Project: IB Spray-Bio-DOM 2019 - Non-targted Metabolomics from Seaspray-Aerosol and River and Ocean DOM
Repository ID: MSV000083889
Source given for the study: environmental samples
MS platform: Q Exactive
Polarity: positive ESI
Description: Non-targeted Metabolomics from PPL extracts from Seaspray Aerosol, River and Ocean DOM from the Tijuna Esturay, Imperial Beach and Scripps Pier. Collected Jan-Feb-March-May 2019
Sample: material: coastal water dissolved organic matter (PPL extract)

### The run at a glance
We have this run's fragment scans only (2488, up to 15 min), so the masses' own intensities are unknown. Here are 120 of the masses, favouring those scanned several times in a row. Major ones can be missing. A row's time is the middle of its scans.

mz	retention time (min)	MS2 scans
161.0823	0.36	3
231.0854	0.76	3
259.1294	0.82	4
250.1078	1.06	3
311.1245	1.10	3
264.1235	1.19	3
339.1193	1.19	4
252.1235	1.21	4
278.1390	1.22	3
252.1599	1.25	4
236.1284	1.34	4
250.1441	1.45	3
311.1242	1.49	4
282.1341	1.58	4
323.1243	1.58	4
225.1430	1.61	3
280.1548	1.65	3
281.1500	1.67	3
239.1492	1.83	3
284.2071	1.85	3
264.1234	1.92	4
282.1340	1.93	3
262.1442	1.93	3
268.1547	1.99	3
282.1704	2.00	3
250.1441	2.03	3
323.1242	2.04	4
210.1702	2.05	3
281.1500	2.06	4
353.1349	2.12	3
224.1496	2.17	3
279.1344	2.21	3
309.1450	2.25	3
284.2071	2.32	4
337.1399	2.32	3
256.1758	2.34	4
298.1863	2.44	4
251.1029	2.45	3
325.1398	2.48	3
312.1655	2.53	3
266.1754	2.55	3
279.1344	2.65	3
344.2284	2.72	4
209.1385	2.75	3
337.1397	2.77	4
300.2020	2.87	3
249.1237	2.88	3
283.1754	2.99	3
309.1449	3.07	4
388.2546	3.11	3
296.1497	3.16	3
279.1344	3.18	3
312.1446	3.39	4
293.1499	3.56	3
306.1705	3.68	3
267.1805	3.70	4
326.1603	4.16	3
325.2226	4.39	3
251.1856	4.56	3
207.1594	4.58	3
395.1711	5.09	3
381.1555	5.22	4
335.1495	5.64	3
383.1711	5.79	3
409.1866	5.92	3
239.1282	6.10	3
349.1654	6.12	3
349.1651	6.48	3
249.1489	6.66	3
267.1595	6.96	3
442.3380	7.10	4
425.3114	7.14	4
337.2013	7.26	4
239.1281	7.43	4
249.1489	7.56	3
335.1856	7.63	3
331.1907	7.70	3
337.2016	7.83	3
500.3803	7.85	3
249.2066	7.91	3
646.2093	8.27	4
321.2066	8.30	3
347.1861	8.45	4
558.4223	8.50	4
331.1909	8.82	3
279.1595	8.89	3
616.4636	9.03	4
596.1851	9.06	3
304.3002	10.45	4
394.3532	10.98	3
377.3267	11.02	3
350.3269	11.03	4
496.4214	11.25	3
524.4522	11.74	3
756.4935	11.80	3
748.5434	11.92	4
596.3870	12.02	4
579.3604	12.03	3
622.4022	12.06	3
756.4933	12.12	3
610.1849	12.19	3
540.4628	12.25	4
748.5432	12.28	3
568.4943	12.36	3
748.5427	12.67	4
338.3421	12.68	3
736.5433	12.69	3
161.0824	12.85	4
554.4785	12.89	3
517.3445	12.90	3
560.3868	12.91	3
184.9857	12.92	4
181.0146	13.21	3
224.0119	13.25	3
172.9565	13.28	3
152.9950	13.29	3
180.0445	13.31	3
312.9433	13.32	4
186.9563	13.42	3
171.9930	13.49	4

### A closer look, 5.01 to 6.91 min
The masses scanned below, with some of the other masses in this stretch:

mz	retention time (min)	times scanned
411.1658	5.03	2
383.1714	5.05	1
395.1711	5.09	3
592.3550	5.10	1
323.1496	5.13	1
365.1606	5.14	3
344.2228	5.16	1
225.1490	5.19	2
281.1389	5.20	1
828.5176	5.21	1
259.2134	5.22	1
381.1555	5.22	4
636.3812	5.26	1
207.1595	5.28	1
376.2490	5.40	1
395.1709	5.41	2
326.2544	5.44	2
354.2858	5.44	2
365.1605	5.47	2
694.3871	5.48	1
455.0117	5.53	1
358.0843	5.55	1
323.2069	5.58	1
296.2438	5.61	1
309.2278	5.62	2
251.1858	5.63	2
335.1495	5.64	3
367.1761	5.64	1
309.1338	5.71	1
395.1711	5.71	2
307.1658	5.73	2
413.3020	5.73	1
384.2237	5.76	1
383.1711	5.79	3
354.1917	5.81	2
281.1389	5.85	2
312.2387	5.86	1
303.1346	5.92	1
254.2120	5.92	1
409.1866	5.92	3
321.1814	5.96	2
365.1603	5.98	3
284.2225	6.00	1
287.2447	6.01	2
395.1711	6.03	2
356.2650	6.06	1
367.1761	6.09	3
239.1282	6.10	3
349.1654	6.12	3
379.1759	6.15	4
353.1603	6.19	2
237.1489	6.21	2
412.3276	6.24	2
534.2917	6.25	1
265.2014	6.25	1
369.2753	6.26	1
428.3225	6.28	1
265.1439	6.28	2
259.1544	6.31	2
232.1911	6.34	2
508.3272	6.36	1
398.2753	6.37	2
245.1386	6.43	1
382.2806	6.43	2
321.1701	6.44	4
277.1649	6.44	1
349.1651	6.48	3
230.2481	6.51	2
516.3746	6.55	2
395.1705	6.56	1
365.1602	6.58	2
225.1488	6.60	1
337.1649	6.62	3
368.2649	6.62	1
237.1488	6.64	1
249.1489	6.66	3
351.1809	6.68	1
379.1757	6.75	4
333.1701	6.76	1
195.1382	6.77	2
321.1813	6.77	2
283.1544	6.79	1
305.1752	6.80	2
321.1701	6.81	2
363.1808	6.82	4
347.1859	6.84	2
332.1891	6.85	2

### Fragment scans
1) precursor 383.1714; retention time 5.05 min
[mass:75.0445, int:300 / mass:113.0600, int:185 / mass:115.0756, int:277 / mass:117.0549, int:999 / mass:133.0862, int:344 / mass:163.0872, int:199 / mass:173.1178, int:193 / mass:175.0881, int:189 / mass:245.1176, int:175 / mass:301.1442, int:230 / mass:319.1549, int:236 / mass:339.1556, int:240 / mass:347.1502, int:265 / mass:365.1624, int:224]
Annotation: Ion formula probably C19H27O8+. Another ion of the same compound would help confirm this. (p = 0.75).
Assigned peaks:
347.1502: C19H23O6+ loss of 2 H2O
319.1549: C18H23O5+ loss of CH2O2 + H2O
301.1442: C18H21O4+
245.1176: C15H17O3+ loss of C4H10O5
173.1178: C9H17O3+
133.0862: C6H13O3+
117.0549: C5H9O3+
115.0756: C6H11O2+
113.0600: C6H9O2+
75.0445: C3H7O2+

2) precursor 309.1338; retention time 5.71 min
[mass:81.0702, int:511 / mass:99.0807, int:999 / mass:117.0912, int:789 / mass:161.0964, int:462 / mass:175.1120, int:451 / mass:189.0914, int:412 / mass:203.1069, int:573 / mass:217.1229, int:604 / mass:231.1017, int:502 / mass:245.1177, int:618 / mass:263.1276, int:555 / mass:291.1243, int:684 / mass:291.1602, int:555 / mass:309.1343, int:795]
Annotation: Likely formula C16H20O6 ([M+H]+, ion C16H21O6+). (p = 0.85).
Assigned peaks:
309.1343: precursor
263.1276: C15H19O4+ loss of CH2O2
245.1177: C15H17O3+ loss of CH2O2 + H2O
231.1017: C14H15O3+ loss of C2H6O3
217.1229: C14H17O2+ loss of C2H4O4
203.1069: C13H15O2+ loss of C3H6O4
189.0914: C12H13O2+ loss of C4H8O4
175.1120: C12H15O+ loss of C4H6O5
161.0964: C11H13O+ loss of C5H8O5
117.0912: C6H13O2+ loss of C10H8O4
99.0807: C6H11O+
81.0702: C6H9+

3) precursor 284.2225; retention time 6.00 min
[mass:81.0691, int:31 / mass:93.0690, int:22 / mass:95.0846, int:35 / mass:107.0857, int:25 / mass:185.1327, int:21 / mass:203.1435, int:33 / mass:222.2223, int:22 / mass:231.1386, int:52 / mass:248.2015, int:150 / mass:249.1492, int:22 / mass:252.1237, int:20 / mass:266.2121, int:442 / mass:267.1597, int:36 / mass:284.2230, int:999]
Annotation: Likely formula C16H29NO3 ([M+H]+, ion C16H30NO3+). (p = 0.81).
Assigned peaks:
284.2230: precursor
266.2121: C16H28NO2+ loss of H2O
248.2015: C16H26NO+ loss of 2 H2O
222.2223: C15H28N+ loss of CH2O3
203.1435: C14H19O+
185.1327: C14H17+
107.0857: C8H11+ loss of C8H19NO3
81.0691: C6H9+

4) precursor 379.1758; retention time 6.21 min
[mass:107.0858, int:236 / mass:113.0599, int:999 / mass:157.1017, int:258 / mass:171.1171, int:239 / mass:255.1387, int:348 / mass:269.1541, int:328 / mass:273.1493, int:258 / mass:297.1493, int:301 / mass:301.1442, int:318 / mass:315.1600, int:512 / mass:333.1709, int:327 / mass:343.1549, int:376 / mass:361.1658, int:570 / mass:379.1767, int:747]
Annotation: Likely formula C20H26O7 ([M+H]+, ion C20H27O7+). (p = 0.92).
Assigned peaks:
379.1767: precursor
361.1658: C20H25O6+ loss of H2O
343.1549: C20H23O5+ loss of 2 H2O
333.1709: C19H25O5+ loss of CH2O2
315.1600: C19H23O4+ loss of CH2O2 + H2O
301.1442: C18H21O4+ loss of C2H6O3
297.1493: C19H21O3+
273.1493: C17H21O3+ loss of C3H6O4
269.1541: C18H21O2+ loss of C2H6O5
255.1387: C17H19O2+ loss of C3H8O5
171.1171: C13H15+
157.1017: C12H13+
113.0599: C6H9O2+
107.0858: C8H11+

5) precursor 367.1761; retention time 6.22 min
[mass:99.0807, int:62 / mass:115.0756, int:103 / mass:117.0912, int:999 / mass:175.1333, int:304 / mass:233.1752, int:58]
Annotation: Ion formula probably C19H27O7+. (p = 0.75).
Assigned peaks:
175.1333: C9H19O3+ loss of C10H8O4
117.0912: C6H13O2+
115.0756: C6H11O2+
99.0807: C6H11O+

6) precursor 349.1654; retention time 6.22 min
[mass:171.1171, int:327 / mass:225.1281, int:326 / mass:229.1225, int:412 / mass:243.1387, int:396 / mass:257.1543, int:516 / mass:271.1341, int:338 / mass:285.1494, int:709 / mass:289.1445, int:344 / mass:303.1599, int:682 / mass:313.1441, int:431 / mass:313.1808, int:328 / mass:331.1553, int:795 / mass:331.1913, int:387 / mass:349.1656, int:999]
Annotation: Likely formula C19H24O6 ([M+H]+, ion C19H25O6+). (p = 0.87).
Assigned peaks:
349.1656: precursor
331.1553: C19H23O5+ loss of H2O
313.1441: C19H21O4+ loss of 2 H2O
303.1599: C18H23O4+ loss of CH2O2
289.1445: C17H21O4+ loss of C2H4O2
285.1494: C18H21O3+ loss of CH2O2 + H2O
271.1341: C17H19O3+ loss of C2H6O3
257.1543: C17H21O2+ loss of C2H4O4
243.1387: C16H19O2+ loss of C3H6O4
229.1225: C15H17O2+ loss of C4H8O4
225.1281: C16H17O+ loss of C3H8O5
171.1171: C13H15+ loss of C6H10O6

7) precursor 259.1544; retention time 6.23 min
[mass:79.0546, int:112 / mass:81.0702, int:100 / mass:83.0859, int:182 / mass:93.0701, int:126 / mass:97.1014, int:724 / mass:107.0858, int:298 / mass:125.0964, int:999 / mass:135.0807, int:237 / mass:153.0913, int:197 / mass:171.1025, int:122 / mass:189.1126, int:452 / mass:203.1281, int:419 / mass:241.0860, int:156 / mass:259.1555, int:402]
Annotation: Ion formula C13H23O5+; adduct and structure open. (p = 1.00).
Assigned peaks:
259.1555: precursor
203.1281: C10H19O4+ loss of C3H4O
189.1126: C9H17O4+ loss of C4H6O
171.1025: C9H15O3+ loss of C4H8O2
153.0913: C9H13O2+ loss of C4H10O3
135.0807: C9H11O+
125.0964: C8H13O+ loss of C5H10O4
107.0858: C8H11+ loss of C5H12O5
97.1014: C7H13+ loss of C6H10O5
93.0701: C7H9+ loss of C6H14O5
83.0859: C6H11+ loss of C7H12O5
81.0702: C6H9+ loss of C7H14O5
79.0546: C6H7+ loss of C7H16O5

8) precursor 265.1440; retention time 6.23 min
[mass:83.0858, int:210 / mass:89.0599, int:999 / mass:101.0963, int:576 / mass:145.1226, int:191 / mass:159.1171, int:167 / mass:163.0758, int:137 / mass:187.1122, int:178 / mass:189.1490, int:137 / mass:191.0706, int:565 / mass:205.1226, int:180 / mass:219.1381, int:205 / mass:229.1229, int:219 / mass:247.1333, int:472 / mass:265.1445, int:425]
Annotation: Ion formula C15H21O4+; adduct and structure open. (p = 1.00).
Assigned peaks:
265.1445: precursor
247.1333: C15H19O3+ loss of H2O
229.1229: C15H17O2+ loss of 2 H2O
219.1381: C14H19O2+ loss of CH2O2
205.1226: C13H17O2+ loss of C2H4O2
191.0706: C11H11O3+ loss of C4H10O
187.1122: C13H15O+ loss of C2H6O3
163.0758: C10H11O2+ loss of C5H10O2
159.1171: C12H15+ loss of C3H6O4
145.1226: C8H17O2+ loss of C7H4O2
101.0963: C6H13O+ loss of C9H8O3
83.0858: C6H11+ loss of C9H10O4

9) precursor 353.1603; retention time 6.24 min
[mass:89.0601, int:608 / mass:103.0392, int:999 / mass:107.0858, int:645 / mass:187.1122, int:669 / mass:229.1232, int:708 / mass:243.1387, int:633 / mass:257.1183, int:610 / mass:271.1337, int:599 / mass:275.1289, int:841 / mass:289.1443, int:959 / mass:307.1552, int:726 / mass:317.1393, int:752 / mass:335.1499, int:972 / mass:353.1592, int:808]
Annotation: Likely formula C18H24O7 ([M+H]+, ion C18H25O7+). (p = 0.95).
Assigned peaks:
353.1592: precursor
335.1499: C18H23O6+ loss of H2O
317.1393: C18H21O5+ loss of 2 H2O
307.1552: C17H23O5+ loss of CH2O2
289.1443: C17H21O4+ loss of CH2O2 + H2O
275.1289: C16H19O4+ loss of C2H6O3
271.1337: C17H19O3+
257.1183: C16H17O3+
243.1387: C16H19O2+ loss of C2H6O5
229.1232: C15H17O2+ loss of C3H8O5
187.1122: C13H15O+ loss of C5H10O6
107.0858: C8H11+
103.0392: C4H7O3+
89.0601: C4H9O2+

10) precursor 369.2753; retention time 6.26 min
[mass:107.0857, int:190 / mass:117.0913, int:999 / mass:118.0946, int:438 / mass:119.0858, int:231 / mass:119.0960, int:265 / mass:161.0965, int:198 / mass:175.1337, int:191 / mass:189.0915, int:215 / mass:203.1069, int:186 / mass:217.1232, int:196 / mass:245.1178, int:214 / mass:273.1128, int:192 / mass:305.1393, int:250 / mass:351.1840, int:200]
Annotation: Ion formula probably C20H37N2O4+. (p = 0.57).
Assigned peaks:
189.0915: C12H13O2+
175.1337: C9H19O3+ loss of C11H18N2O
161.0965: C11H13O+
119.0858: C9H11+
117.0913: C6H13O2+
107.0857: C8H11+

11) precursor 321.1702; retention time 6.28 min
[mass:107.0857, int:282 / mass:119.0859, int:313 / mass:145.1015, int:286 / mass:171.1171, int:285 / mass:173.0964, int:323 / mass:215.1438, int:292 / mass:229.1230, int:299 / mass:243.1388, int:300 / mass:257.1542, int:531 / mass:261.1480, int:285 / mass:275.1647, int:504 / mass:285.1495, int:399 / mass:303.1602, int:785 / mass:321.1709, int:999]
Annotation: Likely formula C18H24O5 ([M+H]+, ion C18H25O5+). (p = 0.88).
Assigned peaks:
321.1709: precursor
303.1602: C18H23O4+ loss of H2O
285.1495: C18H21O3+ loss of 2 H2O
275.1647: C17H23O3+ loss of CH2O2
261.1480: C16H21O3+ loss of C2H4O2
257.1542: C17H21O2+ loss of CH2O2 + H2O
243.1388: C16H19O2+ loss of C2H6O3
229.1230: C15H17O2+ loss of C3H8O3
215.1438: C15H19O+ loss of C3H6O4
173.0964: C12H13O+ loss of C6H12O4
171.1171: C13H15+ loss of C5H10O5
145.1015: C11H13+ loss of C7H12O5
119.0859: C9H11+
107.0857: C8H11+

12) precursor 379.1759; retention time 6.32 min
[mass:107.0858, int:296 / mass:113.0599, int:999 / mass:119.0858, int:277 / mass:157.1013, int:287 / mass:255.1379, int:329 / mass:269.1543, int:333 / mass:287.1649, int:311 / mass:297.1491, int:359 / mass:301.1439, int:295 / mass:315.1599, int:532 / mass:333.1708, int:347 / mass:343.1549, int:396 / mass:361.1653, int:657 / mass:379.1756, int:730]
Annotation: Likely formula C20H26O7 ([M+H]+, ion C20H27O7+). (p = 0.91).
Assigned peaks:
379.1756: precursor
361.1653: C20H25O6+ loss of H2O
343.1549: C20H23O5+ loss of 2 H2O
333.1708: C19H25O5+ loss of CH2O2
315.1599: C19H23O4+ loss of CH2O2 + H2O
301.1439: C18H21O4+ loss of C2H6O3
297.1491: C19H21O3+
287.1649: C18H23O3+ loss of C2H4O4
269.1543: C18H21O2+ loss of C2H6O5
255.1379: C17H19O2+ loss of C3H8O5
157.1013: C12H13+
119.0858: C9H11+
113.0599: C6H9O2+
107.0858: C8H11+

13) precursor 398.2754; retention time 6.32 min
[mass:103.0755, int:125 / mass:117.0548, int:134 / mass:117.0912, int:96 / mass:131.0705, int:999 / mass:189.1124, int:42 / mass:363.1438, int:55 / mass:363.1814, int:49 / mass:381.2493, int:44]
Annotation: Likely formula C18H36O8 ([M+NH4]+, ion C18H40NO8+). (p = 0.93).
Assigned peaks:
381.2493: C18H37O8+ loss of NH3
189.1124: C9H17O4+
131.0705: C6H11O3+
117.0912: C6H13O2+
117.0548: C5H9O3+
103.0755: C5H11O2+
Structure candidates for C18H36O8 [M+NH4]+, most likely first:
14% CC(O)COC(C)COC(C)COC(C)COC(C)COC(C)C(=O)O (in silico)
5% CC(O)COC(C)COC(C)COC(C)C(=O)OC(C)COC(C)CO
81% other

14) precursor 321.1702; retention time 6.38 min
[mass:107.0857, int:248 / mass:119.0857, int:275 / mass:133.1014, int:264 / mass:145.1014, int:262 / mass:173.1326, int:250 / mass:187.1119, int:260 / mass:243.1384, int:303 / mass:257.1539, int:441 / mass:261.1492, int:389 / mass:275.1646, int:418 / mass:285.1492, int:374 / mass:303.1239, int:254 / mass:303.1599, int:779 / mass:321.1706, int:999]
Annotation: Likely formula C18H24O5 ([M+H]+, ion C18H25O5+). (p = 0.88).
Assigned peaks:
321.1706: precursor
303.1599: C18H23O4+ loss of H2O
285.1492: C18H21O3+ loss of 2 H2O
275.1646: C17H23O3+ loss of CH2O2
261.1492: C16H21O3+ loss of C2H4O2
257.1539: C17H21O2+ loss of CH2O2 + H2O
243.1384: C16H19O2+ loss of C2H6O3
187.1119: C13H15O+ loss of C5H10O4
173.1326: C13H17+ loss of C5H8O5
145.1014: C11H13+ loss of C7H12O5
133.1014: C10H13+ loss of C8H12O5
119.0857: C9H11+
107.0857: C8H11+

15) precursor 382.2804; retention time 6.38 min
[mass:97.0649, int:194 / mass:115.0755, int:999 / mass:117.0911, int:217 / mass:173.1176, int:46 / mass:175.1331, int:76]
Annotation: Likely formula C18H36O7 ([M+NH4]+, ion C18H40NO7+). (p = 0.98).
Assigned peaks:
175.1331: C9H19O3+
173.1176: C9H17O3+
117.0911: C6H13O2+
115.0755: C6H11O2+
97.0649: C6H9O+
Structure candidates for C18H36O7 [M+NH4]+, most likely first:
7% CC(O)COC(C)COC(C)COC(C)COC(C)COCC1CO1 (in silico)
4% CC(O)COC(C)COCC(C)OCC(C)OCC1COC(C)(C)O1
3% CC(=O)COCC(C)OCC(C)OCC(C)OCC(C)OCC(C)O (in silico)
86% other

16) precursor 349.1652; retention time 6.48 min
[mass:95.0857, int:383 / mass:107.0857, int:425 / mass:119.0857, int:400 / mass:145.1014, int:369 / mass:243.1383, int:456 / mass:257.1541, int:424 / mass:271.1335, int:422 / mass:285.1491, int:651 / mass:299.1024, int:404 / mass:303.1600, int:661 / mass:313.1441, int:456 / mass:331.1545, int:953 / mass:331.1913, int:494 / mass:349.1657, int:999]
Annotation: Ion formula C19H25O6+; adduct and structure open. (p = 1.00).
Assigned peaks:
349.1657: precursor
331.1545: C19H23O5+ loss of H2O
313.1441: C19H21O4+ loss of 2 H2O
303.1600: C18H23O4+ loss of CH2O2
285.1491: C18H21O3+ loss of CH2O2 + H2O
271.1335: C17H19O3+ loss of C2H6O3
257.1541: C17H21O2+ loss of C2H4O4
243.1383: C16H19O2+ loss of C3H6O4
145.1014: C11H13+
119.0857: C9H11+
107.0857: C8H11+
95.0857: C7H11+

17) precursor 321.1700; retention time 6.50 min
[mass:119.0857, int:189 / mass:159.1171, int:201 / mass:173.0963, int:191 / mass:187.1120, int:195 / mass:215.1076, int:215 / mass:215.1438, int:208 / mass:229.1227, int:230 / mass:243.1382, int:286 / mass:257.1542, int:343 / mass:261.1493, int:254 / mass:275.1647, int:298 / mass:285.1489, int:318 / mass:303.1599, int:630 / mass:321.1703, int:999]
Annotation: Likely formula C18H24O5 ([M+H]+, ion C18H25O5+). (p = 0.89).
Assigned peaks:
321.1703: precursor
303.1599: C18H23O4+ loss of H2O
285.1489: C18H21O3+ loss of 2 H2O
275.1647: C17H23O3+ loss of CH2O2
261.1493: C16H21O3+ loss of C2H4O2
257.1542: C17H21O2+ loss of CH2O2 + H2O
243.1382: C16H19O2+ loss of C2H6O3
229.1227: C15H17O2+ loss of C3H8O3
215.1438: C15H19O+ loss of C3H6O4
215.1076: C14H15O2+ loss of C4H10O3
187.1120: C13H15O+ loss of C5H10O4
173.0963: C12H13O+ loss of C6H12O4
159.1171: C12H15+ loss of C6H10O5
119.0857: C9H11+

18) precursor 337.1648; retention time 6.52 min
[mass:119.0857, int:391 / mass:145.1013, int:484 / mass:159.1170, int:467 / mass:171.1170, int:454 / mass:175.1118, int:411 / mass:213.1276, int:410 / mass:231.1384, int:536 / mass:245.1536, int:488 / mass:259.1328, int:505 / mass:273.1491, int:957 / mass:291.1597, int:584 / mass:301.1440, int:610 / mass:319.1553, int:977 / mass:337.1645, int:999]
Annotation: Likely formula C18H24O6 ([M+H]+, ion C18H25O6+). (p = 0.97).
Assigned peaks:
337.1645: precursor
319.1553: C18H23O5+ loss of H2O
301.1440: C18H21O4+ loss of 2 H2O
291.1597: C17H23O4+ loss of CH2O2
273.1491: C17H21O3+ loss of CH2O2 + H2O
259.1328: C16H19O3+ loss of C2H6O3
245.1536: C16H21O2+ loss of C2H4O4
231.1384: C15H19O2+ loss of C3H6O4
213.1276: C15H17O+ loss of C3H8O5
175.1118: C12H15O+ loss of C6H10O5
171.1170: C13H15+ loss of C5H10O6
159.1170: C12H15+ loss of C6H10O6
145.1013: C11H13+ loss of C7H12O6
119.0857: C9H11+

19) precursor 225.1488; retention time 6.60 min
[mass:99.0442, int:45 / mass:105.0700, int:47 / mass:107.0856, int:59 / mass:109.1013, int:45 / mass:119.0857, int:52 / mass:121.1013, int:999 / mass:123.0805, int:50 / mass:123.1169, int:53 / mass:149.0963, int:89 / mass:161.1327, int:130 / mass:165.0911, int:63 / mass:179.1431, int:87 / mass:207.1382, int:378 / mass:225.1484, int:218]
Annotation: Likely formula C13H20O3 ([M+H]+, ion C13H21O3+). (p = 0.94).
Assigned peaks:
225.1484: precursor
207.1382: C13H19O2+ loss of H2O
179.1431: C12H19O+ loss of CH2O2
165.0911: C10H13O2+ loss of C3H8O
161.1327: C12H17+ loss of CH2O2 + H2O
149.0963: C10H13O+ loss of C3H8O2
123.1169: C9H15+ loss of C4H6O3
123.0805: C8H11O+ loss of C5H10O2
121.1013: C9H13+ loss of C4H8O3
119.0857: C9H11+ loss of C4H10O3
109.1013: C8H13+ loss of C5H8O3
107.0856: C8H11+ loss of C5H10O3
105.0700: C8H9+ loss of C5H12O3
99.0442: C5H7O2+ loss of C8H14O

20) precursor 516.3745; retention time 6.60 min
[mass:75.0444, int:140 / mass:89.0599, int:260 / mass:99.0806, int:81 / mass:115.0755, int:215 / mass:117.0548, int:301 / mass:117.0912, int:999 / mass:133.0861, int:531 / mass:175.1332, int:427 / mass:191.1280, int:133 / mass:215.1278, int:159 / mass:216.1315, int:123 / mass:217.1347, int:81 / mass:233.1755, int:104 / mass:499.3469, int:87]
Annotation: Likely formula C24H50O10 ([M+NH4]+, ion C24H54NO10+). (p = 0.94).
Assigned peaks:
499.3469: C24H51O10+ loss of NH3
233.1755: C12H25O4+
215.1278: C11H19O4+
191.1280: C9H19O4+
175.1332: C9H19O3+
133.0861: C6H13O3+
117.0912: C6H13O2+
117.0548: C5H9O3+
115.0755: C6H11O2+
99.0806: C6H11O+
89.0599: C4H9O2+
75.0444: C3H7O2+

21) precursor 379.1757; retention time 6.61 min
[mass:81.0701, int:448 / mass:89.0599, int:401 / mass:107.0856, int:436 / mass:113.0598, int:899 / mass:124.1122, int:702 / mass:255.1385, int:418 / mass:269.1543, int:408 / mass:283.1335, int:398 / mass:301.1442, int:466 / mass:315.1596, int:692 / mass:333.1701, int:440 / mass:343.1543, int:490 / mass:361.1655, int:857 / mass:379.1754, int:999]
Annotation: Likely formula C20H26O7 ([M+H]+, ion C20H27O7+). (p = 0.95).
Assigned peaks:
379.1754: precursor
361.1655: C20H25O6+ loss of H2O
343.1543: C20H23O5+ loss of 2 H2O
333.1701: C19H25O5+ loss of CH2O2
315.1596: C19H23O4+ loss of CH2O2 + H2O
301.1442: C18H21O4+ loss of C2H6O3
283.1335: C18H19O3+
269.1543: C18H21O2+ loss of C2H6O5
255.1385: C17H19O2+ loss of C3H8O5
113.0598: C6H9O2+
107.0856: C8H11+
89.0599: C4H9O2+
81.0701: C6H9+

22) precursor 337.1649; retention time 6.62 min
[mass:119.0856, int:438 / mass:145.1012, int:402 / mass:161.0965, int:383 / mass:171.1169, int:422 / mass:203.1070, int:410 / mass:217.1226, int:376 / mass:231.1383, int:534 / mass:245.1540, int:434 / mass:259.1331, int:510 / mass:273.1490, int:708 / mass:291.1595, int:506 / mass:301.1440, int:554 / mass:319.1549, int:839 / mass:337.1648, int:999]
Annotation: Ion formula C18H25O6+; adduct and structure open. (p = 1.00).
Assigned peaks:
337.1648: precursor
319.1549: C18H23O5+ loss of H2O
301.1440: C18H21O4+ loss of 2 H2O
291.1595: C17H23O4+ loss of CH2O2
273.1490: C17H21O3+ loss of CH2O2 + H2O
259.1331: C16H19O3+ loss of C2H6O3
245.1540: C16H21O2+ loss of C2H4O4
231.1383: C15H19O2+ loss of C3H6O4
217.1226: C14H17O2+ loss of C4H8O4
203.1070: C13H15O2+ loss of C5H10O4
171.1169: C13H15+ loss of C5H10O6
161.0965: C11H13O+ loss of C7H12O5
145.1012: C11H13+ loss of C7H12O6
119.0856: C9H11+

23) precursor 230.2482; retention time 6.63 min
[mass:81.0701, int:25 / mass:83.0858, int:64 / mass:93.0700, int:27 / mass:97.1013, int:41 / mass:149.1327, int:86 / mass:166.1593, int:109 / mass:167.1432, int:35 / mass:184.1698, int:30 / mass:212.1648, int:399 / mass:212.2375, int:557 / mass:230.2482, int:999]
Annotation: Likely formula C14H31NO ([M+H]+, ion C14H32NO+). (p = 0.90).
Assigned peaks:
230.2482: precursor
212.2375: C14H30N+ loss of H2O
97.1013: C7H13+
83.0858: C6H11+
81.0701: C6H9+

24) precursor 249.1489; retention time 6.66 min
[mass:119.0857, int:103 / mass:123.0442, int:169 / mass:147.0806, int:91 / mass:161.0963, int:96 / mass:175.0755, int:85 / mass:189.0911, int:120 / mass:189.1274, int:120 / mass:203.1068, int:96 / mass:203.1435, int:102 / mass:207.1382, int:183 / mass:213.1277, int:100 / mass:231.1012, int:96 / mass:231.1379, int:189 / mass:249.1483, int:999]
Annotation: Ion formula C15H21O3+; adduct and structure open. (p = 1.00).
Assigned peaks:
249.1483: precursor
231.1379: C15H19O2+ loss of H2O
213.1277: C15H17O+ loss of 2 H2O
207.1382: C13H19O2+ loss of C2H2O
203.1435: C14H19O+ loss of CH2O2
203.1068: C13H15O2+ loss of C2H6O
189.1274: C13H17O+ loss of C2H4O2
189.0911: C12H13O2+ loss of C3H8O
175.0755: C11H11O2+ loss of C4H10O
161.0963: C11H13O+ loss of C4H8O2
147.0806: C10H11O+ loss of C5H10O2
123.0442: C7H7O2+ loss of C8H14O
119.0857: C9H11+ loss of C6H10O3

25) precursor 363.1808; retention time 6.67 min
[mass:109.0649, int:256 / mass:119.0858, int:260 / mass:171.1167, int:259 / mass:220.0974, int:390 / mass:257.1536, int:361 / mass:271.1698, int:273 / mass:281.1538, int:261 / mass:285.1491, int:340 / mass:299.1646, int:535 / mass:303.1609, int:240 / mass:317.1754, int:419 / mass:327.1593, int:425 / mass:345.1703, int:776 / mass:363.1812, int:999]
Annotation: Likely formula C20H26O6 ([M+H]+, ion C20H27O6+). (p = 0.93).
Assigned peaks:
363.1812: precursor
345.1703: C20H25O5+ loss of H2O
327.1593: C20H23O4+ loss of 2 H2O
317.1754: C19H25O4+ loss of CH2O2
299.1646: C19H23O3+ loss of CH2O2 + H2O
285.1491: C18H21O3+ loss of C2H6O3
281.1538: C19H21O2+
271.1698: C18H23O2+ loss of C2H4O4
257.1536: C17H21O2+ loss of C3H6O4
171.1167: C13H15+ loss of C7H12O6
119.0858: C9H11+
109.0649: C7H9O+

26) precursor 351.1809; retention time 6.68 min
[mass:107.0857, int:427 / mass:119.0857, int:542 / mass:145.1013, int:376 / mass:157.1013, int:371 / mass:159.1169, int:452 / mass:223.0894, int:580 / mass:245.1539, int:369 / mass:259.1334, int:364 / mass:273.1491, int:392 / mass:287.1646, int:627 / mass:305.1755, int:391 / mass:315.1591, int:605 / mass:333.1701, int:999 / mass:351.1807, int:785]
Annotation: Likely formula C19H26O6 ([M+H]+, ion C19H27O6+). (p = 0.90).
Assigned peaks:
351.1807: precursor
333.1701: C19H25O5+ loss of H2O
315.1591: C19H23O4+ loss of 2 H2O
305.1755: C18H25O4+ loss of CH2O2
287.1646: C18H23O3+ loss of CH2O2 + H2O
273.1491: C17H21O3+ loss of C2H6O3
259.1334: C16H19O3+ loss of C3H8O3
245.1539: C16H21O2+ loss of C3H6O4
159.1169: C12H15+ loss of C7H12O6
157.1013: C12H13+ loss of C7H14O6
145.1013: C11H13+
119.0857: C9H11+
107.0857: C8H11+

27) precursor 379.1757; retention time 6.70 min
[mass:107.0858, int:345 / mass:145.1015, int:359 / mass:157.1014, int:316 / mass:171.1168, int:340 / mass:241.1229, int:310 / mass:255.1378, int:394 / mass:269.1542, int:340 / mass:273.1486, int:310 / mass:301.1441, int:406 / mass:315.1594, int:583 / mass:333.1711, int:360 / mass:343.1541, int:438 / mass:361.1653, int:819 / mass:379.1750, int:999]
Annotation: Likely formula C20H26O7 ([M+H]+, ion C20H27O7+). (p = 0.91).
Assigned peaks:
379.1750: precursor
361.1653: C20H25O6+ loss of H2O
343.1541: C20H23O5+ loss of 2 H2O
333.1711: C19H25O5+ loss of CH2O2
315.1594: C19H23O4+ loss of CH2O2 + H2O
301.1441: C18H21O4+ loss of C2H6O3
273.1486: C17H21O3+ loss of C3H6O4
269.1542: C18H21O2+ loss of C2H6O5
255.1378: C17H19O2+ loss of C3H8O5
241.1229: C16H17O2+ loss of C4H10O5
171.1168: C13H15+
157.1014: C12H13+
145.1015: C11H13+
107.0858: C8H11+

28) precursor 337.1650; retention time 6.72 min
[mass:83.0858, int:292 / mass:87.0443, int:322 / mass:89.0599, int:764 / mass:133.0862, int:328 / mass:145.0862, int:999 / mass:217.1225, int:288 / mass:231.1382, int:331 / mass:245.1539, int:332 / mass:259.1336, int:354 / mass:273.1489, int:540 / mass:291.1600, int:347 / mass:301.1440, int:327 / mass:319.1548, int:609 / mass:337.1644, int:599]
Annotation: Likely formula C18H24O6 ([M+H]+, ion C18H25O6+). (p = 0.94).
Assigned peaks:
337.1644: precursor
319.1548: C18H23O5+ loss of H2O
301.1440: C18H21O4+ loss of 2 H2O
291.1600: C17H23O4+ loss of CH2O2
273.1489: C17H21O3+ loss of CH2O2 + H2O
259.1336: C16H19O3+ loss of C2H6O3
245.1539: C16H21O2+ loss of C2H4O4
231.1382: C15H19O2+ loss of C3H6O4
217.1225: C14H17O2+ loss of C4H8O4
145.0862: C7H13O3+ loss of C11H12O3
133.0862: C6H13O3+
89.0599: C4H9O2+
87.0443: C4H7O2+
83.0858: C6H11+

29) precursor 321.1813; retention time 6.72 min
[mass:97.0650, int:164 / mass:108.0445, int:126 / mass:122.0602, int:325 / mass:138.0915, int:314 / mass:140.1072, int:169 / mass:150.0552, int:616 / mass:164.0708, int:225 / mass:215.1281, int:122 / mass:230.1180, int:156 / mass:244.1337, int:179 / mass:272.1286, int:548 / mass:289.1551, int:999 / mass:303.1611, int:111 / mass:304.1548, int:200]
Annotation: Ion formula C17H25N2O4+; adduct and structure open. (p = 0.93).
Assigned peaks:
304.1548: C17H22NO4+ loss of NH3
289.1551: C16H21N2O3+ loss of CH4O
272.1286: C16H18NO3+
244.1337: C15H18NO2+ loss of C2H7NO2
230.1180: C14H16NO2+ loss of C3H9NO2
215.1281: C11H19O4+ loss of C6H6N2
164.0708: C9H10NO2+ loss of C8H15NO2
150.0552: C8H8NO2+ loss of C9H17NO2
140.1072: C8H14NO+ loss of C9H11NO3
138.0915: C8H12NO+ loss of C9H13NO3
122.0602: C7H8NO+ loss of C10H17NO3
108.0445: C6H6NO+
97.0650: C6H9O+

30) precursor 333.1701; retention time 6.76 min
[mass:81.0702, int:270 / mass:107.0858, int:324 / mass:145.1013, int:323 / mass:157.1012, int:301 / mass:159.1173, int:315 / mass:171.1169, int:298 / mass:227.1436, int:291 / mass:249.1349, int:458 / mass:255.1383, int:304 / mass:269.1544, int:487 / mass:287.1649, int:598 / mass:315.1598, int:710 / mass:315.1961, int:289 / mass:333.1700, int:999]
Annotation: Ion formula C19H25O5+; adduct and structure open. (p = 1.00).
Assigned peaks:
333.1700: precursor
315.1598: C19H23O4+ loss of H2O
287.1649: C18H23O3+ loss of CH2O2
269.1544: C18H21O2+ loss of CH2O2 + H2O
255.1383: C17H19O2+ loss of C2H6O3
227.1436: C16H19O+ loss of C3H6O4
171.1169: C13H15+ loss of C6H10O5
159.1173: C12H15+ loss of C7H10O5
157.1012: C12H13+ loss of C7H12O5
145.1013: C11H13+ loss of C8H12O5
107.0858: C8H11+
81.0702: C6H9+

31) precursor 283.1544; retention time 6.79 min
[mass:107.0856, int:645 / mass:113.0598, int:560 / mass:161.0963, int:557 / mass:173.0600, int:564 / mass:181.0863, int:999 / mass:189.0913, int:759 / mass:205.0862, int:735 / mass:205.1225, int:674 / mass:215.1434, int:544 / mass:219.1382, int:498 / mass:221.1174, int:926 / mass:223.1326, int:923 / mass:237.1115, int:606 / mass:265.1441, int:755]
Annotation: Ion formula C15H23O5+; adduct and structure open. (p = 1.00).
Assigned peaks:
265.1441: C15H21O4+ loss of H2O
237.1115: C13H17O4+ loss of C2H6O
223.1326: C13H19O3+ loss of C2H4O2
221.1174: C13H17O3+ loss of C2H6O2
219.1382: C14H19O2+ loss of CH2O2 + H2O
205.1225: C13H17O2+ loss of C2H6O3
205.0862: C12H13O3+
189.0913: C12H13O2+
181.0863: C10H13O3+ loss of C5H10O2
161.0963: C11H13O+ loss of C4H10O4
113.0598: C6H9O2+ loss of C9H14O3
107.0856: C8H11+ loss of C7H12O5

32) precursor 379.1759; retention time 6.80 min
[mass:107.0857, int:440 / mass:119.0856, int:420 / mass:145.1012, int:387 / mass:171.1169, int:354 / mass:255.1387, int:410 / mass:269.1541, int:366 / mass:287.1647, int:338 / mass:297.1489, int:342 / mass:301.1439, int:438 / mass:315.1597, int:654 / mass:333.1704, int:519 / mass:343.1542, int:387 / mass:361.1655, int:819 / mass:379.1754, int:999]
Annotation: Likely formula C20H26O7 ([M+H]+, ion C20H27O7+). (p = 0.95).
Assigned peaks:
379.1754: precursor
361.1655: C20H25O6+ loss of H2O
343.1542: C20H23O5+ loss of 2 H2O
333.1704: C19H25O5+ loss of CH2O2
315.1597: C19H23O4+ loss of CH2O2 + H2O
301.1439: C18H21O4+ loss of C2H6O3
297.1489: C19H21O3+
287.1647: C18H23O3+ loss of C2H4O4
269.1541: C18H21O2+ loss of C2H6O5
255.1387: C17H19O2+ loss of C3H8O5
171.1169: C13H15+
145.1012: C11H13+
119.0856: C9H11+
107.0857: C8H11+

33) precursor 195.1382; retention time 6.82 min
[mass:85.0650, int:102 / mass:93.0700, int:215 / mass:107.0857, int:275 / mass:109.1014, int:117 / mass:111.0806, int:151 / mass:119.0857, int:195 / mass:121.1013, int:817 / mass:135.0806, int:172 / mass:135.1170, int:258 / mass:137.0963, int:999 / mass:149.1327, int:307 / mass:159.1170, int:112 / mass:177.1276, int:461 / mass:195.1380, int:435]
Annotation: Ion formula C12H19O2+; adduct and structure open. (p = 1.00).
Assigned peaks:
195.1380: precursor
177.1276: C12H17O+ loss of H2O
159.1170: C12H15+ loss of 2 H2O
149.1327: C11H17+ loss of CH2O2
137.0963: C9H13O+ loss of C3H6O
135.1170: C10H15+ loss of C2H4O2
135.0806: C9H11O+ loss of C3H8O
121.1013: C9H13+ loss of C3H6O2
119.0857: C9H11+ loss of C3H8O2
111.0806: C7H11O+ loss of C5H8O
109.1014: C8H13+ loss of C4H6O2
107.0857: C8H11+ loss of C4H8O2
93.0700: C7H9+ loss of C5H10O2
85.0650: C5H9O+ loss of C7H10O

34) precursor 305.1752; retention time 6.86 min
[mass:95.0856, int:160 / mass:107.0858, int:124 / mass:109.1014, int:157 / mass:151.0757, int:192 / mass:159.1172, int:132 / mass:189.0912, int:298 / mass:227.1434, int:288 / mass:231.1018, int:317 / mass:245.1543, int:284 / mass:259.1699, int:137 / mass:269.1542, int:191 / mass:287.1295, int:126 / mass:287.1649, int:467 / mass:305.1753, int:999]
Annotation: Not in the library, but it fragments like parthenolide (C=C1C(=O)OC2C1CCC(C)=CCCC1(C)OC21) offset by +56.0262 = +C3H4O. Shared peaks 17, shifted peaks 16. So [M+H]+ of C18H24O4. The link is tentative.
Assigned peaks:
305.1753: precursor
287.1649: C18H23O3+ loss of H2O
269.1542: C18H21O2+ loss of 2 H2O
259.1699: C17H23O2+ loss of CH2O2
245.1543: C16H21O2+ loss of C2H4O2
231.1018: C14H15O3+ loss of C4H10O
227.1434: C16H19O+ loss of C2H6O3
189.0912: C12H13O2+ loss of C6H12O2
159.1172: C12H15+ loss of C6H10O4
151.0757: C9H11O2+ loss of C9H14O2
109.1014: C8H13+ loss of C10H12O4
107.0858: C8H11+ loss of C10H14O4
95.0856: C7H11+

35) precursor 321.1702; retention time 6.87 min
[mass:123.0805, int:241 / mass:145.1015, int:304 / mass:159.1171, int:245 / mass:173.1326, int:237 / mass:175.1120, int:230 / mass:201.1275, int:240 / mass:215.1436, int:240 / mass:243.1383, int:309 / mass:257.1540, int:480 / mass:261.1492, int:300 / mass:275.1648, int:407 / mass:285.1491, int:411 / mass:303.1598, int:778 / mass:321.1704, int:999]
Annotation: Likely formula C18H24O5 ([M+H]+, ion C18H25O5+). (p = 0.88).
Assigned peaks:
321.1704: precursor
303.1598: C18H23O4+ loss of H2O
285.1491: C18H21O3+ loss of 2 H2O
275.1648: C17H23O3+ loss of CH2O2
261.1492: C16H21O3+ loss of C2H4O2
257.1540: C17H21O2+ loss of CH2O2 + H2O
243.1383: C16H19O2+ loss of C2H6O3
215.1436: C15H19O+ loss of C3H6O4
201.1275: C14H17O+ loss of C4H8O4
175.1120: C12H15O+ loss of C6H10O4
173.1326: C13H17+ loss of C5H8O5
159.1171: C12H15+ loss of C6H10O5
145.1015: C11H13+ loss of C7H12O5
123.0805: C8H11O+ loss of C10H14O4

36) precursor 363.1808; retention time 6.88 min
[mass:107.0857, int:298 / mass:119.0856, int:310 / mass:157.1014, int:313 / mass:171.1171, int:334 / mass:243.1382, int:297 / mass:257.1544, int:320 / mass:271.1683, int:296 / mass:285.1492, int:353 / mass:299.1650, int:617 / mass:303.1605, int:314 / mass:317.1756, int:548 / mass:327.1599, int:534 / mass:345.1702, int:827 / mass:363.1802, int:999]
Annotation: Likely formula C20H26O6 ([M+H]+, ion C20H27O6+). (p = 0.93).
Assigned peaks:
363.1802: precursor
345.1702: C20H25O5+ loss of H2O
327.1599: C20H23O4+ loss of 2 H2O
317.1756: C19H25O4+ loss of CH2O2
303.1605: C18H23O4+ loss of C2H4O2
299.1650: C19H23O3+ loss of CH2O2 + H2O
285.1492: C18H21O3+ loss of C2H6O3
257.1544: C17H21O2+ loss of C3H6O4
243.1382: C16H19O2+ loss of C4H8O4
171.1171: C13H15+ loss of C7H12O6
157.1014: C12H13+
119.0856: C9H11+
107.0857: C8H11+

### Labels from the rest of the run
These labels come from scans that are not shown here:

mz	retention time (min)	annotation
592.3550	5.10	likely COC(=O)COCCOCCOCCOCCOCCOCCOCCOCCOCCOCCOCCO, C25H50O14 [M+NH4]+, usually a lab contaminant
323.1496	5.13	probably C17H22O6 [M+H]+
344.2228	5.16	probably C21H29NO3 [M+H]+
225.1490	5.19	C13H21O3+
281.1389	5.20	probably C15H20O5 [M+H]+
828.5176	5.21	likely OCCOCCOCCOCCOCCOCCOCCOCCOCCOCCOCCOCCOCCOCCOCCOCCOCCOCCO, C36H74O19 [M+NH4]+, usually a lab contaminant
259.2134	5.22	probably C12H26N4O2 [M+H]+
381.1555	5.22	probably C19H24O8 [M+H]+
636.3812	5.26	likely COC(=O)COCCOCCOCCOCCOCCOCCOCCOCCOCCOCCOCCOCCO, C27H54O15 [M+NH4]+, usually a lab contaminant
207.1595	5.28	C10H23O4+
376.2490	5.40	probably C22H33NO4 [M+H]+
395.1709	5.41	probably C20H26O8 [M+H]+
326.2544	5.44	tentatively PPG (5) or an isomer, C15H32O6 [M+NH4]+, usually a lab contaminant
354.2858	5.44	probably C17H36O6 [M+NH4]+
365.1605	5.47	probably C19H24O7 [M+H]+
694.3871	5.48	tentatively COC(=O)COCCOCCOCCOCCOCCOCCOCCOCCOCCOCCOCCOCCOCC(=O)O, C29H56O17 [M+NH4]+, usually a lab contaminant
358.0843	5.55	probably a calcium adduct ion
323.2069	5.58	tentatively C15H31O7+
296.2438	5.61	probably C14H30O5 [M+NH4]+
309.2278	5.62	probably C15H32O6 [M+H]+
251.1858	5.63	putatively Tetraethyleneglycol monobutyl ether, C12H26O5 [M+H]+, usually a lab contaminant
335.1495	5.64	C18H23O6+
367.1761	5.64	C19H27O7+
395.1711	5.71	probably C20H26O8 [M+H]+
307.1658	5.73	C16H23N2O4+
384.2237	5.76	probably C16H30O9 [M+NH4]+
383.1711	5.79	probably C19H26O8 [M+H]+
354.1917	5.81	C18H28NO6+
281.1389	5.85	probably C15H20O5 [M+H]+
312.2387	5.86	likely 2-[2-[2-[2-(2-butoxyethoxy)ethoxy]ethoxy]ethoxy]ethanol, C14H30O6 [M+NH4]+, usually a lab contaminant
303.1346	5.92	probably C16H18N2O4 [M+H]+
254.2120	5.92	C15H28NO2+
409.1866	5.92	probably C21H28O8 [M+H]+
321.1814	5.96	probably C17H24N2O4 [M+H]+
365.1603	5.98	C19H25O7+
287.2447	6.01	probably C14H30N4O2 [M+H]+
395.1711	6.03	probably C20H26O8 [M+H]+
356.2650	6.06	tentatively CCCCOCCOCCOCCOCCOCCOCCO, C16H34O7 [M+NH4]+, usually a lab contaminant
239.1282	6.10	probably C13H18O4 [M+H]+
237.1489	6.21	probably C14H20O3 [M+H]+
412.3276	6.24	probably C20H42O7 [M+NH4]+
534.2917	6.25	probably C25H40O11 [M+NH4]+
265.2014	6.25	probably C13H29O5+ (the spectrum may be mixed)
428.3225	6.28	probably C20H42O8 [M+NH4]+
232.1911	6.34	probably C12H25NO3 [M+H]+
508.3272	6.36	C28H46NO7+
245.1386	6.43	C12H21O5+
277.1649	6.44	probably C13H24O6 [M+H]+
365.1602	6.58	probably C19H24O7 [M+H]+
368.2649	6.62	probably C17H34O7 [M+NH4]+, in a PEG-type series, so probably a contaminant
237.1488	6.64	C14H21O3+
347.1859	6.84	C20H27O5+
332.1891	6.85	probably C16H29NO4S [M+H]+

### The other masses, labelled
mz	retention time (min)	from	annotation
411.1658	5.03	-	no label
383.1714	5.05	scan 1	tentatively C19H27O8+
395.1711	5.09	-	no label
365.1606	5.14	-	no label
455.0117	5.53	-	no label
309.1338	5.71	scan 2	probably C16H20O6 [M+H]+
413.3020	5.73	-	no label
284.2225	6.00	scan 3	probably C16H29NO3 [M+H]+
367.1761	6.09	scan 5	tentatively C19H27O7+
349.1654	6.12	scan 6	probably C19H24O6 [M+H]+
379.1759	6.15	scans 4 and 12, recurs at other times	probably C20H26O7 [M+H]+ (perhaps background, or a peak's tail)
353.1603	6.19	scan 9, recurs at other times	probably C18H24O7 [M+H]+ (perhaps background, or a peak's tail)
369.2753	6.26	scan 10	tentatively C20H37N2O4+
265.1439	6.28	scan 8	C15H21O4+
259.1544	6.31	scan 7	C13H23O5+
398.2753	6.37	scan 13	probably C18H36O8 [M+NH4]+
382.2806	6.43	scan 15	probably C18H36O7 [M+NH4]+
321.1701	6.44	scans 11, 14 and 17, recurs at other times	probably C18H24O5 [M+H]+ (perhaps background, or a peak's tail)
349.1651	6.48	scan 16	C19H25O6+
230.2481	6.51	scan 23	probably C14H31NO [M+H]+
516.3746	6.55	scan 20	probably C24H50O10 [M+NH4]+
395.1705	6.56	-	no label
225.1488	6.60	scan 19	probably C13H20O3 [M+H]+
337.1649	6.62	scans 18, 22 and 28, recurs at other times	probably C18H24O6 [M+H]+ (perhaps background, or a peak's tail)
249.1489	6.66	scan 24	C15H21O3+
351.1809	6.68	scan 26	probably C19H26O6 [M+H]+
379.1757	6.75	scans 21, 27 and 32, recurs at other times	probably C20H26O7 [M+H]+ (perhaps background, or a peak's tail)
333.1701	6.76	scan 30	C19H25O5+
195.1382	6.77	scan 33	C12H19O2+
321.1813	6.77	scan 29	C17H25N2O4+
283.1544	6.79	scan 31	C15H23O5+
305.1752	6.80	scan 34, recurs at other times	probably C18H24O4 [M+H]+ (perhaps background, or a peak's tail)
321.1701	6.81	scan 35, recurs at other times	probably C18H24O5 [M+H]+ (perhaps background, or a peak's tail)
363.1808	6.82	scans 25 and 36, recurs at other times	probably C20H26O6 [M+H]+ (perhaps background, or a peak's tail)